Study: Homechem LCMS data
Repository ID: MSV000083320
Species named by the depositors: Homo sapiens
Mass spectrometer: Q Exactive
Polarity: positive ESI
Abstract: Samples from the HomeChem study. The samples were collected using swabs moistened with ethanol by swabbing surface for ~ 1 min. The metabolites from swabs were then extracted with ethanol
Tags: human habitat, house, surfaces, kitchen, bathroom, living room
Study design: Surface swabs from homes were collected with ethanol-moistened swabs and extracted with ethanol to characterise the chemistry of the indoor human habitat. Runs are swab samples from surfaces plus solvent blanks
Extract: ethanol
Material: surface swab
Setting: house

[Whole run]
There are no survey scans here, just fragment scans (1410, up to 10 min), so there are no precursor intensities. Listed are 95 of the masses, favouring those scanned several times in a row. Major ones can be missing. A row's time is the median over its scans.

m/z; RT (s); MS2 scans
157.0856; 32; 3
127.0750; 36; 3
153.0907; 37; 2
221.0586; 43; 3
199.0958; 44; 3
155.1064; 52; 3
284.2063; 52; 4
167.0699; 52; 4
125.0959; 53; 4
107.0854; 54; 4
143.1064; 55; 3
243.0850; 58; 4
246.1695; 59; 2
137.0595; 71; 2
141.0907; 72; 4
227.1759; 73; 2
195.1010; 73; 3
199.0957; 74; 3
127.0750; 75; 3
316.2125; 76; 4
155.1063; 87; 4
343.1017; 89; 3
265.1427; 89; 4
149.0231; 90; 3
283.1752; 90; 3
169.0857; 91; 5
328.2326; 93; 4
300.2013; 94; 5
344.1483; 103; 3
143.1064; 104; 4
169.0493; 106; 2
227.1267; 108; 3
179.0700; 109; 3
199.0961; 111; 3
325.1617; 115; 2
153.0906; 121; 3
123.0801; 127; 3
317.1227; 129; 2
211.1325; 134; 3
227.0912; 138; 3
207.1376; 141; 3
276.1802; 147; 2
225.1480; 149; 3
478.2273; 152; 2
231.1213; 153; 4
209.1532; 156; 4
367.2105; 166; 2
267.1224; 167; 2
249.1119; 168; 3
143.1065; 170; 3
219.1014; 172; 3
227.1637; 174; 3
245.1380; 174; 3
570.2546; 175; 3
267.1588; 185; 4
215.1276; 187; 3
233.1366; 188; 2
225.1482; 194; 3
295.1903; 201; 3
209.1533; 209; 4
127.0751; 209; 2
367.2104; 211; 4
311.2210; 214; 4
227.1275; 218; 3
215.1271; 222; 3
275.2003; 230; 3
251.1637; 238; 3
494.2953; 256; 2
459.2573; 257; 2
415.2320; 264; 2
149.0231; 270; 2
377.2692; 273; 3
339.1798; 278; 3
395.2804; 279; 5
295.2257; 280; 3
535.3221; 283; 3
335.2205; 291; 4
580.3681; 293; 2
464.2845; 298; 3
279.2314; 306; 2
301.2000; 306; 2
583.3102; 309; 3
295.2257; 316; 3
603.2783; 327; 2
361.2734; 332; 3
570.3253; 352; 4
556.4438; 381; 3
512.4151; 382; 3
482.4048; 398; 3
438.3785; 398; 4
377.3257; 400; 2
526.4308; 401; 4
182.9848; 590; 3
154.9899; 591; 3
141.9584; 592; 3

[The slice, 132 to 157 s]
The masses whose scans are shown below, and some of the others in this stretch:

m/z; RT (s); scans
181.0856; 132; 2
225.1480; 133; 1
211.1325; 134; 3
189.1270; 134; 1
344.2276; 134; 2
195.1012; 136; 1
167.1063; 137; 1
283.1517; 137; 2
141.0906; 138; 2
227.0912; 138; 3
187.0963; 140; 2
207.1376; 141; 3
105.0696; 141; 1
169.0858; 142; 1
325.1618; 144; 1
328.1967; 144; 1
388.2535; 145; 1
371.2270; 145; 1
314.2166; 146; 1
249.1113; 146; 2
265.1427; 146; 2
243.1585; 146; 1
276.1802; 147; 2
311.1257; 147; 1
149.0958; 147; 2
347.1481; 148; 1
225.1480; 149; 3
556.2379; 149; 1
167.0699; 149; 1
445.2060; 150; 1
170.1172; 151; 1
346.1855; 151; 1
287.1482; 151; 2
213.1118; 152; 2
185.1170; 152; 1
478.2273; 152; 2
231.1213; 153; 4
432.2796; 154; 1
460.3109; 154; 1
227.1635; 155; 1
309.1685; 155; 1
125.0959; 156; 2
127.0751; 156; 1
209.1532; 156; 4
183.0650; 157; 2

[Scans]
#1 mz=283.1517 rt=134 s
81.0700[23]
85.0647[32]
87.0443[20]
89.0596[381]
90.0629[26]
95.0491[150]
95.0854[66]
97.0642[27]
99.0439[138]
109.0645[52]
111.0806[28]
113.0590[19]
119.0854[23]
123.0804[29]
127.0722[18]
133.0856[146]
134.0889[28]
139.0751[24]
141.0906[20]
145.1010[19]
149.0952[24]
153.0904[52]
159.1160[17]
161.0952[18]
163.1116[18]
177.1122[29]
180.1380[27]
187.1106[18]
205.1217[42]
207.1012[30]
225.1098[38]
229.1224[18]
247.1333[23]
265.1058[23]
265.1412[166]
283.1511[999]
Likely formula C13H24O5 ([M+Na]+, ion C13H24NaO5+). This scan alone may not settle the call.
Annotated peaks:
81.0700 = C6H9+
85.0647 = C5H9O+ (C8H15NaO4 lost)
87.0443 = C4H7O2+ (C9H17NaO3 lost)
89.0596 = C4H9O2+ (C9H15NaO3 lost)
95.0491 = C6H7O+
95.0854 = C7H11+ (C6H13NaO5 lost)
97.0642 = C6H9O+ (C7H15NaO4 lost)
99.0439 = C5H7O2+ (C8H17NaO3 lost)
109.0645 = C7H9O+
111.0806 = C7H11O+ (C6H13NaO4 lost)
113.0590 = C6H9O2+ (C7H15NaO3 lost)
119.0854 = C9H11+
123.0804 = C8H11O+
127.0722 = C5H12NaO2+ (C8H12O3 lost)
133.0856 = C6H13O3+ (C7H11NaO2 lost)
139.0751 = C8H11O2+
141.0906 = C8H13O2+ (C5H11NaO3 lost)
145.1010 = C11H13+
149.0952 = C10H13O+
153.0904 = C9H13O2+
159.1160 = C12H15+
161.0952 = C11H13O+
163.1116 = C11H15O+
177.1122 = C8H17O4+ (C5H7NaO lost)
187.1106 = C13H15O+
205.1217 = C13H17O2+
225.1098 = C10H18NaO4+ (C3H6O lost)
265.1412 = C13H22NaO4+ (H2O lost)
283.1511 = C13H24NaO5+ precursor

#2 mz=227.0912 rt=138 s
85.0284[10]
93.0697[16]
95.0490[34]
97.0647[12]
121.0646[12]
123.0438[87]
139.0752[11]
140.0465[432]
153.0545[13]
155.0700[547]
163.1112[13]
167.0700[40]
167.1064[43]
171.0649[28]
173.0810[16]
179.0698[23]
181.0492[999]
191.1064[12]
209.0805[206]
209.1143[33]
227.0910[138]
Tentatively COc1cc(C(=O)CCO)cc(OC)c1O or a related isomer (C11H14O5, [M+H]+). Class: Organooxygen compounds.
Structure candidates for C11H14O5 [M+H]+, most likely first:
COc1cc(C(=O)CCO)cc(OC)c1O: 0.40
something else: 0.60
Annotated peaks:
123.0438 = C7H7O2+ (C4H8O3 lost)
140.0465 = C7H8O3+•
155.0700 = C8H11O3+ (C3H4O2 lost)
167.0700 = C9H11O3+ (C2H4O2 lost)
181.0492 = C9H9O4+ (C2H6O lost)
209.0805 = C11H13O4+ (H2O lost)
227.0910 = C11H15O5+ precursor

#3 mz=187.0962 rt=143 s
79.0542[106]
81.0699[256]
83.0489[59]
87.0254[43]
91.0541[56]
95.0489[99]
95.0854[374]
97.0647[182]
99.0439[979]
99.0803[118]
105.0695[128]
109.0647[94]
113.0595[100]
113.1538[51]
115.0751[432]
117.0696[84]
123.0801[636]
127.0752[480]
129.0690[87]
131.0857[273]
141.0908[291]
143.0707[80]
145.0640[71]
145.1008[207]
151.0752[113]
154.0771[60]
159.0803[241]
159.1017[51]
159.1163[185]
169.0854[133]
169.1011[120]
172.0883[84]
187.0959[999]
Composition C9H15O4+; not identified further.
Annotated peaks:
79.0542 = C6H7+ (C3H8O4 lost)
81.0699 = C6H9+ (C3H6O4 lost)
83.0489 = C5H7O+ (C4H8O3 lost)
91.0541 = C7H7+
95.0489 = C6H7O+ (C3H8O3 lost)
95.0854 = C7H11+ (C2H4O4 lost)
97.0647 = C6H9O+ (C3H6O3 lost)
99.0439 = C5H7O2+ (C4H8O2 lost)
99.0803 = C6H11O+ (C3H4O3 lost)
105.0695 = C8H9+
109.0647 = C7H9O+ (C2H6O3 lost)
113.0595 = C6H9O2+ (C3H6O2 lost)
115.0751 = C6H11O2+ (C3H4O2 lost)
123.0801 = C8H11O+ (CH2O2 + H2O lost)
127.0752 = C7H11O2+ (C2H4O2 lost)
141.0908 = C8H13O2+ (CH2O2 lost)
143.0707 = C7H11O3+ (C2H4O lost)
151.0752 = C9H11O2+ (2 H2O lost)
159.1017 = C8H15O3+ (CO lost)
169.0854 = C9H13O3+ (H2O lost)
187.0959 = C9H15O4+ precursor

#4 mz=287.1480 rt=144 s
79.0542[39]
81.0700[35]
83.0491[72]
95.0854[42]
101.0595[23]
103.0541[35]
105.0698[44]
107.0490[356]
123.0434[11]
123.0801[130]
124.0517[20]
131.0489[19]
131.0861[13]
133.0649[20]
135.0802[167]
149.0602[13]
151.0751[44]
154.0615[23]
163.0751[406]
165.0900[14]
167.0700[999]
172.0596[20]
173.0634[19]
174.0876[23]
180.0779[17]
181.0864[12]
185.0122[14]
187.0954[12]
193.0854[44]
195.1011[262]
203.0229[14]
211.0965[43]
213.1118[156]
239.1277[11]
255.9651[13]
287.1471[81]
[M+H]+ of C14H22O6; best candidate, uncertain: COc1cc(CCCO)cc(OC)c1OC(CO)CO. Class: Benzene and substituted derivatives.
Structure candidates for C14H22O6 [M+H]+, most likely first:
COc1cc(CCCO)cc(OC)c1OC(CO)CO: 0.66
something else: 0.34
Annotated peaks:
83.0491 = C5H7O+
95.0854 = C7H11+ (C7H12O6 lost)
105.0698 = C8H9+ (C6H14O6 lost)
107.0490 = C7H7O+ (C7H16O5 lost)
123.0801 = C8H11O+ (C6H12O5 lost)
135.0802 = C9H11O+ (C5H12O5 lost)
151.0751 = C9H11O2+ (C5H12O4 lost)
167.0700 = C9H11O3+ (C5H12O3 lost)
193.0854 = C11H13O3+
195.1011 = C11H15O3+ (C3H8O3 lost)
211.0965 = C11H15O4+ (C3H8O2 lost)
213.1118 = C11H17O4+ (C3H6O2 lost)
287.1471 = C14H23O6+ precursor

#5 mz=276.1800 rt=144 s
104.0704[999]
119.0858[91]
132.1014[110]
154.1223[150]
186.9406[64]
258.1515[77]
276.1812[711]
Likely formula C13H25NO5 ([M+H]+, ion C13H26NO5+). Class: Carboxylic acids and derivatives.
Annotated peaks:
104.0704 = C4H10NO2+ (C9H16O3 lost)
119.0858 = C9H11+
132.1014 = C6H14NO2+ (C7H12O3 lost)
154.1223 = C9H16NO+ (C4H10O4 lost)
276.1812 = C13H26NO5+ precursor

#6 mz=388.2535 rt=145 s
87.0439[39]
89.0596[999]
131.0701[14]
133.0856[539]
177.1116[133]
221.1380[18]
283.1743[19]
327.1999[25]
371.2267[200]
[M+NH4]+ of C16H34O9: Octaethylene glycol, OCCOCCOCCOCCOCCOCCOCCOCCO. Class: Organooxygen compounds.
Structure candidates for C16H34O9 [M+NH4]+, most likely first:
Octaethylene glycol, OCCOCCOCCOCCOCCOCCOCCOCCO: 0.91
something else: 0.09
Annotated peaks:
89.0596 = C4H9O2+ from *CCOCCO
133.0856 = C6H13O3+ from *CCOCCOCCO
177.1116 = C8H17O4+ from *CCOCCOCCOCCO
371.2267 = C16H35O9+ (NH3 lost)

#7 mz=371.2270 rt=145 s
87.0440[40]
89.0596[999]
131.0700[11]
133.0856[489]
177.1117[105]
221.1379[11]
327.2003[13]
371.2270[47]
Appears at about the same time as scan 6, and the two masses fit one molecule, C16H34O9, as [M+NH4]+ there and [M+H]+ here. So this ion is probably C16H35O9+.
Annotated peaks:
87.0440 = C4H7O2+
89.0596 = C4H9O2+
133.0856 = C6H13O3+
177.1117 = C8H17O4+ (C8H18O5 lost)
371.2270 = C16H35O9+ precursor

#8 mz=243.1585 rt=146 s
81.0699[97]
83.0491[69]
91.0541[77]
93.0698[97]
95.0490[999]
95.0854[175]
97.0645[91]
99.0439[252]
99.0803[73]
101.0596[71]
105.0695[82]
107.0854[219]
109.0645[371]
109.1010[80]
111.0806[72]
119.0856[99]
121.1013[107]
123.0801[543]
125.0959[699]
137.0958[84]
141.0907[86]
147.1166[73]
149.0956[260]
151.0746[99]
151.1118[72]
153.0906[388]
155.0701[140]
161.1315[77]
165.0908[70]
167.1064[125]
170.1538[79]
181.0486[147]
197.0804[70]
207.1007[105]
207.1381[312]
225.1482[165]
Likely formula C13H22O4 ([M+H]+, ion C13H23O4+).
Annotated peaks:
81.0699 = C6H9+ (C7H14O4 lost)
83.0491 = C5H7O+ (C8H16O3 lost)
91.0541 = C7H7+
93.0698 = C7H9+ (C6H14O4 lost)
95.0490 = C6H7O+ (C7H16O3 lost)
95.0854 = C7H11+ (C6H12O4 lost)
97.0645 = C6H9O+ (C7H14O3 lost)
99.0439 = C5H7O2+ (C8H16O2 lost)
99.0803 = C6H11O+ (C7H12O3 lost)
101.0596 = C5H9O2+ (C8H14O2 lost)
105.0695 = C8H9+
107.0854 = C8H11+ (C5H12O4 lost)
109.0645 = C7H9O+ (C6H14O3 lost)
109.1010 = C8H13+ (C5H10O4 lost)
111.0806 = C7H11O+ (C6H12O3 lost)
119.0856 = C9H11+
121.1013 = C9H13+ (C4H10O4 lost)
123.0801 = C8H11O+ (C5H12O3 lost)
125.0959 = C8H13O+ (C5H10O3 lost)
137.0958 = C9H13O+ (C4H10O3 lost)
141.0907 = C8H13O2+ (C5H10O2 lost)
147.1166 = C11H15+
149.0956 = C10H13O+
151.1118 = C10H15O+ (C3H8O3 lost)
153.0906 = C9H13O2+ (C4H10O2 lost)
155.0701 = C8H11O3+ (C5H12O lost)
161.1315 = C12H17+
165.0908 = C10H13O2+
167.1064 = C10H15O2+ (C3H8O2 lost)
207.1381 = C13H19O2+ (2 H2O lost)
225.1482 = C13H21O3+ (H2O lost)

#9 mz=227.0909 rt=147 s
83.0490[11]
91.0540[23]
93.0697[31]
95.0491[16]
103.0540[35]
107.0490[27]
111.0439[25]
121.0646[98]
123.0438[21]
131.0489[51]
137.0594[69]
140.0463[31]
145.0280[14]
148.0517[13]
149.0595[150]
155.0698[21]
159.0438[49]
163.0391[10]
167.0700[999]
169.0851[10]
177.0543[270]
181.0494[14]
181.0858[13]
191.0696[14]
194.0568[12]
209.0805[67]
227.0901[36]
Likely formula C11H14O5 ([M+H]+, ion C11H15O5+).
Annotated peaks:
121.0646 = C8H9O+ (C3H6O4 lost)
131.0489 = C9H7O+
137.0594 = C8H9O2+ (C3H6O3 lost)
149.0595 = C9H9O2+ (C2H6O3 lost)
159.0438 = C10H7O2+
167.0700 = C9H11O3+ (C2H4O2 lost)
177.0543 = C10H9O3+
209.0805 = C11H13O4+ (H2O lost)
227.0901 = C11H15O5+ precursor

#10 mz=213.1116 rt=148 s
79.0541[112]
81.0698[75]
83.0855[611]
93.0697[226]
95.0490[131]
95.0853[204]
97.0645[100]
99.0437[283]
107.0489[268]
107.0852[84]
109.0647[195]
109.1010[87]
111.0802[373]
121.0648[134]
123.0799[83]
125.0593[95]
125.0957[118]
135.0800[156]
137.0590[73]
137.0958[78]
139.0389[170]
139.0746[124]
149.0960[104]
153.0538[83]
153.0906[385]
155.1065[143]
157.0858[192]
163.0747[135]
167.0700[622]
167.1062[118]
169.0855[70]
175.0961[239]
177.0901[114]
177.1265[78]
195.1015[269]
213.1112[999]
Composition C11H17O4+; not identified further.
Annotated peaks:
79.0541 = C6H7+ (C5H10O4 lost)
81.0698 = C6H9+ (C5H8O4 lost)
83.0855 = C6H11+ (C5H6O4 lost)
93.0697 = C7H9+ (C4H8O4 lost)
95.0490 = C6H7O+ (C5H10O3 lost)
95.0853 = C7H11+ (C4H6O4 lost)
97.0645 = C6H9O+ (C5H8O3 lost)
99.0437 = C5H7O2+ (C6H10O2 lost)
107.0489 = C7H7O+ (C4H10O3 lost)
107.0852 = C8H11+ (C3H6O4 lost)
109.0647 = C7H9O+ (C4H8O3 lost)
109.1010 = C8H13+ (C3H4O4 lost)
111.0802 = C7H11O+ (C4H6O3 lost)
121.0648 = C8H9O+ (C3H8O3 lost)
123.0799 = C8H11O+ (C3H6O3 lost)
125.0593 = C7H9O2+ (C4H8O2 lost)
125.0957 = C8H13O+ (C3H4O3 lost)
135.0800 = C9H11O+ (C2H6O3 lost)
137.0590 = C8H9O2+ (C3H8O2 lost)
137.0958 = C9H13O+ (C2H4O3 lost)
139.0389 = C7H7O3+ (C4H10O lost)
139.0746 = C8H11O2+ (C3H6O2 lost)
149.0960 = C10H13O+ (CH2O2 + H2O lost)
153.0538 = C8H9O3+ (C3H8O lost)
153.0906 = C9H13O2+ (C2H4O2 lost)
155.1065 = C9H15O2+ (C2H2O2 lost)
157.0858 = C8H13O3+ (C3H4O lost)
163.0747 = C10H11O2+
167.0700 = C9H11O3+ (C2H6O lost)
167.1062 = C10H15O2+ (CH2O2 lost)
169.0855 = C9H13O3+ (C2H4O lost)
175.0961 = C8H15O4+ (C3H2 lost)
177.0901 = C11H13O2+ (2 H2O lost)
195.1015 = C11H15O3+ (H2O lost)
213.1112 = C11H17O4+ precursor

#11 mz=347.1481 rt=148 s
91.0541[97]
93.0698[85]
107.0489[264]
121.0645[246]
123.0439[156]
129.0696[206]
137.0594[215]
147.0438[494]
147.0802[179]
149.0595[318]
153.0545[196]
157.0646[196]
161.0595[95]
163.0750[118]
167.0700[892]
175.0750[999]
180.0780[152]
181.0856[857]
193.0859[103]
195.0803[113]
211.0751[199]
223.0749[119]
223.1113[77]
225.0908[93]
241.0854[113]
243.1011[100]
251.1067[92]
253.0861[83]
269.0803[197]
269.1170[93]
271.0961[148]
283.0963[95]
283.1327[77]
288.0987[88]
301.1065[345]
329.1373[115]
Composition C19H23O6+; not identified further.
Annotated peaks:
91.0541 = C7H7+
93.0698 = C7H9+
107.0489 = C7H7O+
121.0645 = C8H9O+
123.0439 = C7H7O2+
129.0696 = C10H9+
137.0594 = C8H9O2+
147.0438 = C9H7O2+
147.0802 = C10H11O+
149.0595 = C9H9O2+ (C10H14O4 lost)
153.0545 = C8H9O3+ (C11H14O3 lost)
157.0646 = C11H9O+ (C8H14O5 lost)
161.0595 = C10H9O2+ (C9H14O4 lost)
163.0750 = C10H11O2+ (C9H12O4 lost)
167.0700 = C9H11O3+ (C10H12O3 lost)
175.0750 = C11H11O2+ (C8H12O4 lost)
180.0780 = C10H12O3+•
181.0856 = C10H13O3+ (C9H10O3 lost)
193.0859 = C11H13O3+ (C8H10O3 lost)
195.0803 = C14H11O+ (C5H12O5 lost)
211.0751 = C14H11O2+ (C5H12O4 lost)
223.1113 = C16H15O+ (C3H8O5 lost)
225.0908 = C15H13O2+ (C4H10O4 lost)
241.0854 = C15H13O3+ (C4H10O3 lost)
243.1011 = C15H15O3+ (C4H8O3 lost)
251.1067 = C17H15O2+
253.0861 = C16H13O3+
269.0803 = C16H13O4+
269.1170 = C17H17O3+ (C2H6O3 lost)
271.0961 = C16H15O4+ (C3H8O2 lost)
283.0963 = C17H15O4+
283.1327 = C18H19O3+ (CH2O2 + H2O lost)
301.1065 = C17H17O5+ (C2H6O lost)
329.1373 = C19H21O5+ (H2O lost)

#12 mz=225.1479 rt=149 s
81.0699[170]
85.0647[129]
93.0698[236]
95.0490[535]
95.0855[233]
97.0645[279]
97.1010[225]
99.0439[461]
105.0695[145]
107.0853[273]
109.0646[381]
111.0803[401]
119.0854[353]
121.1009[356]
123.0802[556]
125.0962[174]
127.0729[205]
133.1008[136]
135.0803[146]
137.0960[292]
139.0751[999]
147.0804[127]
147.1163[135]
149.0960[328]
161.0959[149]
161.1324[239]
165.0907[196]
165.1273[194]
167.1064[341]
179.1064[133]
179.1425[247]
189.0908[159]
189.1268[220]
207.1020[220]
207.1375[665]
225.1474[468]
Elutes with scan 8, and the two masses fit one molecule, C13H22O4, as [M+H]+ there and [M+H-H2O]+ here. The ion is then C13H21O3+.
Annotated peaks:
81.0699 = C6H9+ (C7H12O3 lost)
85.0647 = C5H9O+ (C8H12O2 lost)
93.0698 = C7H9+ (C6H12O3 lost)
95.0490 = C6H7O+ (C7H14O2 lost)
95.0855 = C7H11+ (C6H10O3 lost)
97.0645 = C6H9O+ (C7H12O2 lost)
97.1010 = C7H13+ (C6H8O3 lost)
99.0439 = C5H7O2+ (C8H14O lost)
105.0695 = C8H9+ (C5H12O3 lost)
107.0853 = C8H11+ (C5H10O3 lost)
109.0646 = C7H9O+ (C6H12O2 lost)
111.0803 = C7H11O+ (C6H10O2 lost)
119.0854 = C9H11+ (C4H10O3 lost)
121.1009 = C9H13+ (C4H8O3 lost)
123.0802 = C8H11O+ (C5H10O2 lost)
125.0962 = C8H13O+ (C5H8O2 lost)
133.1008 = C10H13+ (C3H8O3 lost)
135.0803 = C9H11O+ (C4H10O2 lost)
137.0960 = C9H13O+ (C4H8O2 lost)
139.0751 = C8H11O2+ (C5H10O lost)
147.0804 = C10H11O+
147.1163 = C11H15+ (C2H6O3 lost)
149.0960 = C10H13O+ (C3H8O2 lost)
161.0959 = C11H13O+
161.1324 = C12H17+ (CH2O2 + H2O lost)
165.0907 = C10H13O2+ (C3H8O lost)
165.1273 = C11H17O+ (C2H4O2 lost)
167.1064 = C10H15O2+ (C3H6O lost)
179.1064 = C11H15O2+ (C2H6O lost)
179.1425 = C12H19O+ (CH2O2 lost)
189.1268 = C13H17O+ (2 H2O lost)
207.1375 = C13H19O2+ (H2O lost)
225.1474 = C13H21O3+ precursor

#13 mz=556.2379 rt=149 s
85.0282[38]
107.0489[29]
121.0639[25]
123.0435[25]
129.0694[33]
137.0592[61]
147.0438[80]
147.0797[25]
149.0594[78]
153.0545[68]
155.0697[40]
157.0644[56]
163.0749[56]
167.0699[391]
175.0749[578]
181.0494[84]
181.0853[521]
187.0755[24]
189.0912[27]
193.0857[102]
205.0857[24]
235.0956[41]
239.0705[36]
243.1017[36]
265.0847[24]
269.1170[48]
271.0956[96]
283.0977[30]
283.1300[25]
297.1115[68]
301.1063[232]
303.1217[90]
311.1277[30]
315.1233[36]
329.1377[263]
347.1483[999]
Likely formula C26H34O12 ([M+NH4]+, ion C26H38NO12+). Class: 2-arylbenzofuran flavonoids.
Annotated peaks:
137.0592 = C8H9O2+
147.0438 = C9H7O2+
149.0594 = C9H9O2+
153.0545 = C8H9O3+
155.0697 = C8H11O3+
157.0644 = C11H9O+
163.0749 = C10H11O2+
167.0699 = C9H11O3+
175.0749 = C11H11O2+
181.0494 = C9H9O4+
181.0853 = C10H13O3+
193.0857 = C11H13O3+
235.0956 = C13H15O4+
269.1170 = C17H17O3+
271.0956 = C16H15O4+
297.1115 = C18H17O4+
301.1063 = C17H17O5+
303.1217 = C17H19O5+
329.1377 = C19H21O5+
347.1483 = C19H23O6+

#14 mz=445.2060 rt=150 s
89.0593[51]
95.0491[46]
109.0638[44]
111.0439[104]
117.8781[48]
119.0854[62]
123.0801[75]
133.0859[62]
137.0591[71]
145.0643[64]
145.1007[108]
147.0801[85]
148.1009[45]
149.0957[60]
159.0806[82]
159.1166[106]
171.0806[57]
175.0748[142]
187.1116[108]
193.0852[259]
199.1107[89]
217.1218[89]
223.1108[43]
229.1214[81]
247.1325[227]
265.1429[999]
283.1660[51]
[M+H]+ of C21H32O10; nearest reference CC(C=CC1(O)C2(C)COC1(C)CC(OC1OC(CO)C(O)C(O)C1O)C2)=CC(=O)O, or a close isomer. (Lipids and lipid-like molecules / Prenol lipids).
Annotated peaks:
95.0491 = C6H7O+
109.0638 = C7H9O+
111.0439 = C6H7O2+
119.0854 = C9H11+
123.0801 = C8H11O+
145.0643 = C10H9O+
145.1007 = C11H13+
147.0801 = C10H11O+
159.0806 = C11H11O+
159.1166 = C12H15+
175.0748 = C11H11O2+
187.1116 = C13H15O+
193.0852 = C11H13O3+
199.1107 = C14H15O+
217.1218 = C14H17O2+
229.1214 = C15H17O2+
247.1325 = C15H19O3+ (C6H14O7 lost)
265.1429 = C15H21O4+ (C6H12O6 lost)

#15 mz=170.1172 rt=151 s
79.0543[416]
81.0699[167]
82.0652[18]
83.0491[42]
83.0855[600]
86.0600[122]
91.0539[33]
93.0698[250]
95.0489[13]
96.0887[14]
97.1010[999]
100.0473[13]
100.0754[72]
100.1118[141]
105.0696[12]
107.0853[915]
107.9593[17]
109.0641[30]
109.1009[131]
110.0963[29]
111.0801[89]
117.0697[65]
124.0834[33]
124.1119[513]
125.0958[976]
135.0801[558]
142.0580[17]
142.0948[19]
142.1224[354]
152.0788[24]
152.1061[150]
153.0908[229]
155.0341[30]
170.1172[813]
Composition C9H16NO2+; not identified further.
Structure candidates for C9H17NO3 [M+H-H2O]+, most likely first:
9-amino-9-oxononanoic acid, NC(=O)CCCCCCCC(=O)O: 0.10
something else: 0.90
Annotated peaks:
79.0543 = C6H7+ (C3H9NO2 lost)
81.0699 = C6H9+ (C3H7NO2 lost)
83.0491 = C5H7O+ (C4H9NO lost)
83.0855 = C6H11+ (C3H5NO2 lost)
86.0600 = C4H8NO+ (C5H8O lost)
93.0698 = C7H9+ (C2H7NO2 lost)
97.1010 = C7H13+ (C2H3NO2 lost)
100.0754 = C5H10NO+ (C4H6O lost)
100.1118 = C6H14N+ (C3H2O2 lost)
107.0853 = C8H11+ (CH5NO2 lost)
109.1009 = C8H13+ (CH3NO2 lost)
111.0801 = C7H11O+ (C2H5NO lost)
117.0697 = C9H9+ (2 H2O + NH3 lost)
124.1119 = C8H14N+ (CH2O2 lost)
125.0958 = C8H13O+ (CH3NO lost)
135.0801 = C9H11O+ (H2O + NH3 lost)
142.1224 = C8H16NO+ (CO lost)
152.1061 = C9H14NO+ (H2O lost)
153.0908 = C9H13O2+ (NH3 lost)
170.1172 = C9H16NO2+ precursor

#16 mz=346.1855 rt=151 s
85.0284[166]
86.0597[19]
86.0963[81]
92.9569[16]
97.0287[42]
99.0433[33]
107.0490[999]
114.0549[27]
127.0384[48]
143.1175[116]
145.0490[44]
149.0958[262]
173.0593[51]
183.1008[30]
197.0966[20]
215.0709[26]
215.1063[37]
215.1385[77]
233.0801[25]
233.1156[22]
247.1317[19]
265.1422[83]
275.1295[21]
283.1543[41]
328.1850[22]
Composition C16H28NO7+; not identified further.
Annotated peaks:
85.0284 = C4H5O2+
97.0287 = C5H5O2+
107.0490 = C7H7O+
127.0384 = C6H7O3+
145.0490 = C6H9O4+
149.0958 = C10H13O+ (C6H15NO6 lost)
173.0593 = C11H9O2+
265.1422 = C15H21O4+
283.1543 = C15H23O5+ (CH5NO2 lost)

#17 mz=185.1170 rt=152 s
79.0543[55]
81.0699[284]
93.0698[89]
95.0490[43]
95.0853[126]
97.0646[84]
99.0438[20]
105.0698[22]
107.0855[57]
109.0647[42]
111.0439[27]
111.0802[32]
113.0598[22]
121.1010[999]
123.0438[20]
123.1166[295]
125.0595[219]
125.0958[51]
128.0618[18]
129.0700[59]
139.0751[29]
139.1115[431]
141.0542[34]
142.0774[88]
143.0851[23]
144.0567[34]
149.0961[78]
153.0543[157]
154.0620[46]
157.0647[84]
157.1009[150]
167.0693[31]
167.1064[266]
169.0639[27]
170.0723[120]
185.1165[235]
Composition C10H17O3+; not identified further.
Annotated peaks:
79.0543 = C6H7+ (C4H10O3 lost)
81.0699 = C6H9+ (C4H8O3 lost)
93.0698 = C7H9+ (C3H8O3 lost)
95.0490 = C6H7O+ (C4H10O2 lost)
95.0853 = C7H11+ (C3H6O3 lost)
97.0646 = C6H9O+ (C4H8O2 lost)
107.0855 = C8H11+ (C2H6O3 lost)
109.0647 = C7H9O+ (C3H8O2 lost)
121.1010 = C9H13+ (CH2O2 + H2O lost)
123.1166 = C9H15+ (CH2O3 lost)
125.0595 = C7H9O2+ (C3H8O lost)
125.0958 = C8H13O+ (C2H4O2 lost)
139.1115 = C9H15O+ (CH2O2 lost)
149.0961 = C10H13O+ (2 H2O lost)
167.1064 = C10H15O2+ (H2O lost)
185.1165 = C10H17O3+ precursor

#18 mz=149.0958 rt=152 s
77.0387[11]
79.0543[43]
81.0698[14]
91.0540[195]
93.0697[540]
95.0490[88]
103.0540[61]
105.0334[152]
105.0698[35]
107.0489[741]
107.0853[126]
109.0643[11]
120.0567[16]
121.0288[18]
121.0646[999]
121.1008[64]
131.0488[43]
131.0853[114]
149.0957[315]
Composition C10H13O+; not identified further.
Annotated peaks:
79.0543 = C6H7+ (C4H6O lost)
91.0540 = C7H7+ (C3H6O lost)
93.0697 = C7H9+ (C3H4O lost)
95.0490 = C6H7O+ (C4H6 lost)
103.0540 = C8H7+ (C2H6O lost)
105.0334 = C7H5O+ (C3H8 lost)
107.0489 = C7H7O+ (C3H6 lost)
107.0853 = C8H11+ (C2H2O lost)
121.0646 = C8H9O+ (C2H4 lost)
121.1008 = C9H13+ (CO lost)
131.0853 = C10H11+ (H2O lost)
149.0957 = C10H13O+ precursor

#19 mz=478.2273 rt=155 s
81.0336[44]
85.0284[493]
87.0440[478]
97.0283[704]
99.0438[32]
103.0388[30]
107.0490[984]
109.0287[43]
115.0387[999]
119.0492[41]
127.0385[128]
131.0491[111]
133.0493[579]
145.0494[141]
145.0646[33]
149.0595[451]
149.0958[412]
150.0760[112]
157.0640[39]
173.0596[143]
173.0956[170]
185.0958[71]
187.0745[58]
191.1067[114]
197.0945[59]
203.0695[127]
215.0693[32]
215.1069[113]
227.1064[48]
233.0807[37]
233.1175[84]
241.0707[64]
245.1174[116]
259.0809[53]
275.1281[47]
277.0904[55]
Level 2: C21H32O11 | [M+NH4]+ | CC(CCc1ccc(O)cc1)OC1OC(COC2OCC(O)(CO)C2O)C(O)C(O)C1O A positional isomer or stereoisomer could give the same spectrum. Compound class: Fatty Acyls.
Annotated peaks:
85.0284 = C4H5O2+
87.0440 = C4H7O2+
97.0283 = C5H5O2+
103.0388 = C4H7O3+
107.0490 = C7H7O+
109.0287 = C6H5O2+
115.0387 = C5H7O3+
127.0385 = C6H7O3+
131.0491 = C9H7O+
133.0493 = C5H9O4+
145.0494 = C6H9O4+
149.0595 = C9H9O2+
149.0958 = C10H13O+
150.0760 = C5H12NO4+
157.0640 = C11H9O+
173.0596 = C11H9O2+
173.0956 = C12H13O+
185.0958 = C13H13O+
187.0745 = C12H11O2+
191.1067 = C12H15O2+
203.0695 = C12H11O3+
215.0693 = C13H11O3+
215.1069 = C14H15O2+
233.0807 = C13H13O4+
233.1175 = C14H17O3+
241.0707 = C11H13O6+
245.1174 = C15H17O3+
259.0809 = C11H15O7+
277.0904 = C11H17O8+

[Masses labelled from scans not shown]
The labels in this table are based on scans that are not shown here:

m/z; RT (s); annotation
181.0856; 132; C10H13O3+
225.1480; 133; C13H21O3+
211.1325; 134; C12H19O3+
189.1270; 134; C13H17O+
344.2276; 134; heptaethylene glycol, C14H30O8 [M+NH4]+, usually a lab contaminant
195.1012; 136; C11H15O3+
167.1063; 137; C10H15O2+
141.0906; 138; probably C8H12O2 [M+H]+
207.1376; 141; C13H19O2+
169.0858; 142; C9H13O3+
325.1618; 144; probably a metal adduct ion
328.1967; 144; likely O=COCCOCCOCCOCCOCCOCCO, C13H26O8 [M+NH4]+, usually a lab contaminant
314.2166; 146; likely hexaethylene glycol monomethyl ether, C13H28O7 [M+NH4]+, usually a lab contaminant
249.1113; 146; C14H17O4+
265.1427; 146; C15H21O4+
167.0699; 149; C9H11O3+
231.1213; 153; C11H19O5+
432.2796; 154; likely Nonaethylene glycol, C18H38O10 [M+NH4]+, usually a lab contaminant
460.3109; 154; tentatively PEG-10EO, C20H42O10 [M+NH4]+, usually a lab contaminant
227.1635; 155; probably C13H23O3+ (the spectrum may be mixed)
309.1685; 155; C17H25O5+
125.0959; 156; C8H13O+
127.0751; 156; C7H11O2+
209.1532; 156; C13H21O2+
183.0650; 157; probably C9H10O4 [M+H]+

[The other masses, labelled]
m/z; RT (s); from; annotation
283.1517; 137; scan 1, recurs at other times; probably C13H24O5 [M+Na]+ (perhaps background, or a peak's tail)
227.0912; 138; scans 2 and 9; tentatively COc1cc(C(=O)CCO)cc(OC)c1O or an isomer, C11H14O5 [M+H]+
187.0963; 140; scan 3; C9H15O4+
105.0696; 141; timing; probably [M+H-2H2O]+ of the molecule that gives 141.0906 (C8H12O2)
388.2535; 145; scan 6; Octaethylene glycol, C16H34O9 [M+NH4]+, usually a lab contaminant
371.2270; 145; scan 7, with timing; probably [M+H]+ of the molecule that gives 388.2535 (Octaethylene glycol), usually a lab contaminant
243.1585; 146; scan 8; probably C13H22O4 [M+H]+
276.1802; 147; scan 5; probably C13H25NO5 [M+H]+
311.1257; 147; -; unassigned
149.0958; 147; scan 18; C10H13O+
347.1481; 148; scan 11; C19H23O6+
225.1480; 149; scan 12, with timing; probably [M+H-H2O]+ of the molecule that gives 243.1585 (C13H22O4)
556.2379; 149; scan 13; probably C26H34O12 [M+NH4]+
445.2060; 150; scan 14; tentatively CC(C=CC1(O)C2(C)COC1(C)CC(OC1OC(CO)C(O)C(O)C1O)C2)=CC(=O)O or an isomer, C21H32O10 [M+H]+
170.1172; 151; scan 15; C9H16NO2+
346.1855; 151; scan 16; C16H28NO7+
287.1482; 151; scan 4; tentatively COc1cc(CCCO)cc(OC)c1OC(CO)CO, C14H22O6 [M+H]+
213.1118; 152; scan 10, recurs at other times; C11H17O4+ (perhaps background, or a peak's tail)
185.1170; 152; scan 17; C10H17O3+
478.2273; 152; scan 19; putatively CC(CCc1ccc(O)cc1)OC1OC(COC2OCC(O)(CO)C2O)C(O)C(O)C1O or an isomer, C21H32O11 [M+NH4]+

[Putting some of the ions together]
- At 138 s, 2 masses probably come from one molecule, C8H12O2: 141.0906 [M+H]+ and 105.0696 [M+H-2H2O]+.
- At 145 s, 2 masses probably come from one molecule, Octaethylene glycol (C16H34O9), usually a lab contaminant: 388.2535 [M+NH4]+ and 371.2270 [M+H]+.
- At 146 s, 2 masses probably come from one molecule, C13H22O4: 243.1585 [M+H]+ and 225.1480 [M+H-H2O]+.